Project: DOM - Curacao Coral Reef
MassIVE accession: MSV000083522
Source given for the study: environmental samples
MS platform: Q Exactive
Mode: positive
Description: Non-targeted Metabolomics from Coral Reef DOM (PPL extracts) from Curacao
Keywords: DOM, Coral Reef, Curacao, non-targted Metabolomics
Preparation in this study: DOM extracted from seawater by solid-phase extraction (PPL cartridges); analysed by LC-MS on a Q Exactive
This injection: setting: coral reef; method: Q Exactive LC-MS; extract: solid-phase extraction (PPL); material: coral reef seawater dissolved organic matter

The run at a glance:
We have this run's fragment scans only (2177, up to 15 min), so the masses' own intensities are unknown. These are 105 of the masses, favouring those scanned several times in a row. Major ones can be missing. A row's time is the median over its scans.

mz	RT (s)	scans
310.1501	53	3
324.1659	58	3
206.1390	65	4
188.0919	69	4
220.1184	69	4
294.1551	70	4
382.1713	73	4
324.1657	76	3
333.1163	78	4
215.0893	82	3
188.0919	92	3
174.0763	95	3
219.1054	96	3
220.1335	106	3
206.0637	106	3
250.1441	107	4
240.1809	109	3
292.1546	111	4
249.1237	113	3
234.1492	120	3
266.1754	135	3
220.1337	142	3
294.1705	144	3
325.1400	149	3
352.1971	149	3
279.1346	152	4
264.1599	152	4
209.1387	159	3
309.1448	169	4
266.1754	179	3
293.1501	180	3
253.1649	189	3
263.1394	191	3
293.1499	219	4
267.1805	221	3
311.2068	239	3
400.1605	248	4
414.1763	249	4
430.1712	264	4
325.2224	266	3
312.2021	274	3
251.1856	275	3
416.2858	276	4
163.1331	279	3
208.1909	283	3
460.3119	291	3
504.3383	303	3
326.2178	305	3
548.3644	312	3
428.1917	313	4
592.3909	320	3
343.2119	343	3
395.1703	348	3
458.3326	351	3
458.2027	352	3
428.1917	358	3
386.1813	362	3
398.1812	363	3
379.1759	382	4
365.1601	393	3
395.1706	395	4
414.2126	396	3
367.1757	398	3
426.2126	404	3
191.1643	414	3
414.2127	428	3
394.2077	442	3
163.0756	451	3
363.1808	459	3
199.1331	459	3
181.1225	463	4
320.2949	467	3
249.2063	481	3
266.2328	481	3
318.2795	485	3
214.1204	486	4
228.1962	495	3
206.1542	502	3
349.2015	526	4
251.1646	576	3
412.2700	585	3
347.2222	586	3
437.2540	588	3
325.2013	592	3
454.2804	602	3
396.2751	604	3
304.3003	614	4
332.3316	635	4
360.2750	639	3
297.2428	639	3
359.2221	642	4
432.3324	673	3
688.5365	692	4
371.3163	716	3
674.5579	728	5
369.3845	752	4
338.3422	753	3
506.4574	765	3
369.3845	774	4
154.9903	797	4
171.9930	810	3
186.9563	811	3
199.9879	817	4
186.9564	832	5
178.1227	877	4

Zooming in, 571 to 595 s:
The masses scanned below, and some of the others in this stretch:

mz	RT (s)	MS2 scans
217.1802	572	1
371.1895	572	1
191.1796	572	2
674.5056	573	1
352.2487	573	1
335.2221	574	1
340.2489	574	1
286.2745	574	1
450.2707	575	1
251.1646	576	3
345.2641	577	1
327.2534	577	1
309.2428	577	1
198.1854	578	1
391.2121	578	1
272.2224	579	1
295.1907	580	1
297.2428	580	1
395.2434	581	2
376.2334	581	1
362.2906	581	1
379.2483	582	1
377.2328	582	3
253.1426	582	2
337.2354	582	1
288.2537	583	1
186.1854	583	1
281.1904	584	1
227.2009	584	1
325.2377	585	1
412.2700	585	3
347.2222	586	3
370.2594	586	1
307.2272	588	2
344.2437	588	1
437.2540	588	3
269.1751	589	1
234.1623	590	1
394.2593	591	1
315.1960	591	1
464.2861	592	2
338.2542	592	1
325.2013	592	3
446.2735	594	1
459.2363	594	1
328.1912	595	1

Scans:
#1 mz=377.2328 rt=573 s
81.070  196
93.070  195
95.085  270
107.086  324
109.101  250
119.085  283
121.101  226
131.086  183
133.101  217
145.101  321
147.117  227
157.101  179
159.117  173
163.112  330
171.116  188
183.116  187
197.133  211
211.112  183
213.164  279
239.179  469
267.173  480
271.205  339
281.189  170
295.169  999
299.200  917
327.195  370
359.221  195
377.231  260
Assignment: Fragments: 299.200 C20H27O2+, 295.169 C20H23O2+. Likely formula C22H32O5 ([M+H]+, ion C22H33O5+). Estimated probability 0.91. Likely class: Prenol lipids.
Candidates for C22H32O5 [M+H]+, with the chance of each: C=C1CC23CC1CCC2C1(C)CC(O)CC(C)(C(=O)OC)C1C3C(=O)OC, p=0.26; C=C1CC23CC1(O)CCC2C1(C)CCCC(C)(C(=O)OC)C1C3C(=O)OC, p=0.13; C=C1CC23CC1CCC2C1(C)CCC(O)C(C)(C(=O)OC)C1C3C(=O)OC, p=0.12; C=C1CC23CC1C(O)CC2C1(C)CCCC(C)(C(=O)OC)C1C3C(=O)OC, p=0.05; not listed, p=0.44

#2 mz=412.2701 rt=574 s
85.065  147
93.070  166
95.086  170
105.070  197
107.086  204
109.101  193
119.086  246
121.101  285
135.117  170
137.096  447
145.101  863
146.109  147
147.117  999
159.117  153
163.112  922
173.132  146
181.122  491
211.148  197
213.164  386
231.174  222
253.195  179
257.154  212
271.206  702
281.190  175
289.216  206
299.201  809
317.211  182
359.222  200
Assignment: Likely formula C22H34O6 ([M+NH4]+, ion C22H38NO6+). Estimated probability 0.99.

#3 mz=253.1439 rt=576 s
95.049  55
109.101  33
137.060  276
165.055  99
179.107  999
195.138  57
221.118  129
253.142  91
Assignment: Likely formula C14H20O4 ([M+H]+, ion C14H21O4+). Estimated probability 0.89.

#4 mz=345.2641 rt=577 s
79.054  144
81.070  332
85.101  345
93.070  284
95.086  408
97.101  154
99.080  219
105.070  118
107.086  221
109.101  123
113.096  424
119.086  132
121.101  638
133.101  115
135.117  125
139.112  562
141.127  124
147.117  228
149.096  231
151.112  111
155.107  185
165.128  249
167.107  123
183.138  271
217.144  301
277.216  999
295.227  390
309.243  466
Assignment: Tentatively the lipid FA 18:1;O3 methyl ester (C19H36O5, [M+H]+). Estimated probability 0.54.

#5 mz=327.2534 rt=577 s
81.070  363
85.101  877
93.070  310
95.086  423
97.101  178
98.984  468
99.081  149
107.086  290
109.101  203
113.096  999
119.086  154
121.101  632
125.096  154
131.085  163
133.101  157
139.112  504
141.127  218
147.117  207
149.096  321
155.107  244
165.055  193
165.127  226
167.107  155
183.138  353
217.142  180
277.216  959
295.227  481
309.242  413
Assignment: Elutes with scan 4, and together they fit one molecule, C19H36O5, as [M+H]+ there and [M+H-H2O]+ here. The ion is then C19H35O4+.

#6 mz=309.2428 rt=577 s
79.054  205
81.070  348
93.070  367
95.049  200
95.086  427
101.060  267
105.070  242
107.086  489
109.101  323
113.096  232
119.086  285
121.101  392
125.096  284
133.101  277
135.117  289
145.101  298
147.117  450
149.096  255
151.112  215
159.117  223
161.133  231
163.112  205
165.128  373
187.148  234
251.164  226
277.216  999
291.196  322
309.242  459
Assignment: Comes out with scan 4, and together they fit one molecule, C19H36O5, as [M+H]+ there and [M+H-2H2O]+ here. That would make the ion C19H33O3+.

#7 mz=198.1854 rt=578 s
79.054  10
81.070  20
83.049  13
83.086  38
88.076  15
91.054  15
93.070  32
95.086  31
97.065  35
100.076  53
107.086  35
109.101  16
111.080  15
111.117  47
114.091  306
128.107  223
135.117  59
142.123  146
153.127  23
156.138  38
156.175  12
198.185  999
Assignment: Tentatively the lipid FA 10:1 amide of dimethylamine (C12H23NO, [M+H]+). Estimated probability 0.55.

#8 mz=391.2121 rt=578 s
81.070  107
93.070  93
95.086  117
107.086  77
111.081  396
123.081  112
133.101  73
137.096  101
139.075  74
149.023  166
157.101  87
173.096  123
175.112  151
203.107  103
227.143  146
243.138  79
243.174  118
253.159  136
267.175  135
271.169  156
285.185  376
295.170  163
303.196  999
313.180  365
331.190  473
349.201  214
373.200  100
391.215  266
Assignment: Ion formula C22H31O6+; adduct and structure open. Estimated probability 1.00.

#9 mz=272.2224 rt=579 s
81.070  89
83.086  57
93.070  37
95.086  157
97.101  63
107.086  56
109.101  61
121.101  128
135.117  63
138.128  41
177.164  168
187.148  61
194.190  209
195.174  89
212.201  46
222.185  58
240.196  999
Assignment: Assigned product ions: 240.196 C14H26NO2+, 194.190 C13H24N+, 177.164 C13H21+. Ion formula C15H30NO3+; adduct and structure open. Estimated probability 1.00.

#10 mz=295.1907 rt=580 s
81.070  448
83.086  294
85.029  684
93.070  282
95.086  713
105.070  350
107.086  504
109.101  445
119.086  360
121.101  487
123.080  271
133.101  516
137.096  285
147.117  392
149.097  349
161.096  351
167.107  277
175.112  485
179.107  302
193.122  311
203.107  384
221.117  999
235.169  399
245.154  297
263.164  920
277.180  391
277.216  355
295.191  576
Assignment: Assigned ions: 263.164 C16H23O3+, 221.117 C13H17O3+. Ion formula C17H27O4+; adduct and structure open. Estimated probability 0.99.

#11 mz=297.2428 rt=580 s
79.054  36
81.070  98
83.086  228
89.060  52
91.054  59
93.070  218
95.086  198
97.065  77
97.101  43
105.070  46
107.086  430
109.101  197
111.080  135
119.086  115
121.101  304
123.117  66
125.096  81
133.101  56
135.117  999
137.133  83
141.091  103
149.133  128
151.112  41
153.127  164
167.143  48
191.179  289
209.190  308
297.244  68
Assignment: Ion formula C18H33O3+; adduct and structure open. Estimated probability 1.00.

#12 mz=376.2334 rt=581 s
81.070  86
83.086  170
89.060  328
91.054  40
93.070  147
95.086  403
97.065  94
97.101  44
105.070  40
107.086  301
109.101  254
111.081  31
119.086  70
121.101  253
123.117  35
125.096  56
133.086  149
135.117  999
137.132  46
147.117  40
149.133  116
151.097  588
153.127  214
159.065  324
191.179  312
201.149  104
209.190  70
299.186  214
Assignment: Likely formula C18H30O7 ([M+NH4]+, ion C18H34NO7+). Estimated probability 0.84.

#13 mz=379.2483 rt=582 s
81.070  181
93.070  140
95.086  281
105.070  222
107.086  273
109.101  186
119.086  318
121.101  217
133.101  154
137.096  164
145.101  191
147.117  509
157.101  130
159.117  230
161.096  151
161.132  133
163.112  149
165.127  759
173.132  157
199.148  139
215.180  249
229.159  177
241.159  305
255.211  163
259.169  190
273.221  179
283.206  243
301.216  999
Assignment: Assigned ions: 301.216 C20H29O2+, 165.127 C11H17O+, 147.117 C11H15+, 119.086 C9H11+. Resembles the [M+H-H2O]+ spectrum of a known compound (CC1CCC2(CO)C(C(=O)O)=CCCC2C1(C)CCC(CO)CCO, m/z 337.2373); the precursor differs by +C2H2O. (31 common, 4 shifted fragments) That gives C22H35O5+. The link is tentative.

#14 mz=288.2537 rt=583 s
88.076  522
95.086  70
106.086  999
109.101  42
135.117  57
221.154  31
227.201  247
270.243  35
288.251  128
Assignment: [M+H]+, C16H33NO3, O=C(CCCCCCCCCCC)N(CCO)CCO, Lauryl diethanolamide [level 2] Chain, branch and double-bond positions are not determined. (Fatty Acyls)

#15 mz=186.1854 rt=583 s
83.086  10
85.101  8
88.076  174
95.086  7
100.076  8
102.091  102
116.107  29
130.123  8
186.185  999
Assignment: Ion formula C11H24NO+; adduct and structure open. Estimated probability 1.00.

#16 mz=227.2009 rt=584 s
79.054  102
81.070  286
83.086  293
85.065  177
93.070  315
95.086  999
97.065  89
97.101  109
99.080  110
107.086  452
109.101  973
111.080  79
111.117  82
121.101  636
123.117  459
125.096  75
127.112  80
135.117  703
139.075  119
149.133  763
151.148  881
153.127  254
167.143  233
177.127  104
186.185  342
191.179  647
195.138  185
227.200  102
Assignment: Fragments: 191.179 C14H23+, 151.148 C11H19+, 149.133 C11H17+, 121.101 C9H13+, 109.101 C8H13+, 95.086 C7H11+. Ion formula C14H27O2+; adduct and structure open. Estimated probability 1.00.

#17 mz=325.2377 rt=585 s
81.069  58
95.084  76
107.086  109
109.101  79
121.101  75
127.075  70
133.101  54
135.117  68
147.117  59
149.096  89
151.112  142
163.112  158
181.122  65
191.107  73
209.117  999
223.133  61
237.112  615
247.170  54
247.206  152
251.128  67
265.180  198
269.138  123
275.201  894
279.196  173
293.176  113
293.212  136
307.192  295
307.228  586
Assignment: Peaks explained: 279.196 C17H27O3+, 275.201 C18H27O2+, 265.180 C16H25O3+, 209.117 C12H17O3+. Likely formula C19H32O4 ([M+H]+, ion C19H33O4+). Estimated probability 0.85.

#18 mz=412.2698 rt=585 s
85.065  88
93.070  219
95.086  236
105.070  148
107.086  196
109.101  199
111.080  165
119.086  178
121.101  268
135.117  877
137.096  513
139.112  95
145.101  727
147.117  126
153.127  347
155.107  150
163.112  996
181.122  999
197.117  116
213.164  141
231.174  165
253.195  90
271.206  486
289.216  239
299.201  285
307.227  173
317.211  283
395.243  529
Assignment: Likely formula C22H34O6 ([M+NH4]+, ion C22H38NO6+). Estimated probability 0.99.

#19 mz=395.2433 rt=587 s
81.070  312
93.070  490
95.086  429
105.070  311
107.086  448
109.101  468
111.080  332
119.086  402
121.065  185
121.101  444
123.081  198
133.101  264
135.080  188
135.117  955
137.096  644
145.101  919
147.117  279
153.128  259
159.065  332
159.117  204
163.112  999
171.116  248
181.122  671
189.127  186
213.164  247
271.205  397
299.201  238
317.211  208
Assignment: This mass peaks at the same time as that of scan 2, and together they fit one molecule, C22H34O6, as [M+NH4]+ there and [M+H]+ here. That would make the ion C22H35O6+.

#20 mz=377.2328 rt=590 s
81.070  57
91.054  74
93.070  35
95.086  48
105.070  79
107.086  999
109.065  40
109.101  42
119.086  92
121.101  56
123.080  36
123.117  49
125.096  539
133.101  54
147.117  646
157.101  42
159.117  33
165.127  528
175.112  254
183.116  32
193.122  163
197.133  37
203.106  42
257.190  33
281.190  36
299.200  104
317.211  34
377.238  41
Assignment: Ion formula C22H33O5+; adduct and structure open. Estimated probability 1.00.

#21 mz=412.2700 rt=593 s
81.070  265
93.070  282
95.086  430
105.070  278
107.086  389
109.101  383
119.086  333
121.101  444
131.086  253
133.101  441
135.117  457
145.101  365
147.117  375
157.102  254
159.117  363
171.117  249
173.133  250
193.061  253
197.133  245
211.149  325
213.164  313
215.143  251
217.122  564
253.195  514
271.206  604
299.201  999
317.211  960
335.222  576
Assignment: Likely formula C22H34O6 ([M+NH4]+, ion C22H38NO6+). Estimated probability 1.00. Likely class: Prenol lipids.

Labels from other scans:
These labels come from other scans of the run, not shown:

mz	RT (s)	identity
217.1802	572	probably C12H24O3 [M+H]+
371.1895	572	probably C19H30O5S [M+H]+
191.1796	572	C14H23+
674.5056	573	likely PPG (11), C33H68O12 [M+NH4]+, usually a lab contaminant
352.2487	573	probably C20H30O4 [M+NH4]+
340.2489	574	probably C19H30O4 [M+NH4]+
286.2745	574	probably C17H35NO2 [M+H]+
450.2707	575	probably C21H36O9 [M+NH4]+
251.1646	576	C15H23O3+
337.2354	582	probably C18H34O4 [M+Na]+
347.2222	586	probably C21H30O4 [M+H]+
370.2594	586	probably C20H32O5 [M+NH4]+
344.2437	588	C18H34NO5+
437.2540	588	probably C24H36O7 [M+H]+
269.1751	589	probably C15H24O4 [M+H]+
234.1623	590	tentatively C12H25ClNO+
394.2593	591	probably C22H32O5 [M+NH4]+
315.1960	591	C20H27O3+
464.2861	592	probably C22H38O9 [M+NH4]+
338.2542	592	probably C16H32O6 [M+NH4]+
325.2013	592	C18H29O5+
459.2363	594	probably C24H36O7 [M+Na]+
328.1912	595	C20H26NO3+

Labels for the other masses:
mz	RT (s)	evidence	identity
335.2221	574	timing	probably [M+H]+ of the molecule that gives 352.2487 (C20H30O4)
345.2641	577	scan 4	tentatively FA 18:1;O3 methyl ester, C19H36O5 [M+H]+
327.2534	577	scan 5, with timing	probably [M+H-H2O]+ of the molecule that gives 345.2641 (tentatively FA 18:1;O3 methyl ester)
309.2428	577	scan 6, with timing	probably [M+H-2H2O]+ of the molecule that gives 345.2641 (tentatively FA 18:1;O3 methyl ester)
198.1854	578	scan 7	tentatively FA 10:1 amide of dimethylamine, C12H23NO [M+H]+, usually a lab contaminant
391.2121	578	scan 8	C22H31O6+
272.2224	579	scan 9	C15H30NO3+
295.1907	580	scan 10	C17H27O4+
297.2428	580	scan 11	C18H33O3+
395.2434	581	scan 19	probably C22H34O6 [M+H]+
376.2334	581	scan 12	probably C18H30O7 [M+NH4]+
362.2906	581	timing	probably [M+NH4]+ of the molecule that gives 345.2641 (tentatively FA 18:1;O3 methyl ester)
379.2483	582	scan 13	C22H35O5+
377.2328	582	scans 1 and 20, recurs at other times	probably C22H32O5 [M+H]+ (perhaps background, or a peak's tail)
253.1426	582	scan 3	probably C14H20O4 [M+H]+
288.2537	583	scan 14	putatively Lauryl diethanolamide or an isomer, C16H33NO3 [M+H]+, usually a lab contaminant
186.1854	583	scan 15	C11H24NO+
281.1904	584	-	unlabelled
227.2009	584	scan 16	C14H27O2+
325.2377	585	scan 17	probably C19H32O4 [M+H]+
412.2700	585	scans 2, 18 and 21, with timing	probably [M+NH4]+ of the molecule that gives 395.2434 (C22H34O6)
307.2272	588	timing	probably [M+H-H2O]+ of the molecule that gives 325.2377 (C19H32O4)
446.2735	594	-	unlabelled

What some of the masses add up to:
- At 573 s, 2 masses probably come from one molecule, C20H30O4: 352.2487 [M+NH4]+ and 335.2221 [M+H]+.
- At 577 s, 4 masses probably come from one molecule, tentatively FA 18:1;O3 methyl ester (C19H36O5): 345.2641 [M+H]+, 362.2906 [M+NH4]+, 327.2534 [M+H-H2O]+ and 309.2428 [M+H-2H2O]+.
- At 581 s, 2 masses probably come from one molecule, C22H34O6: 395.2434 [M+H]+ and 412.2700 [M+NH4]+.
- At 585 s, 2 masses probably come from one molecule, C19H32O4: 325.2377 [M+H]+ and 307.2272 [M+H-H2O]+.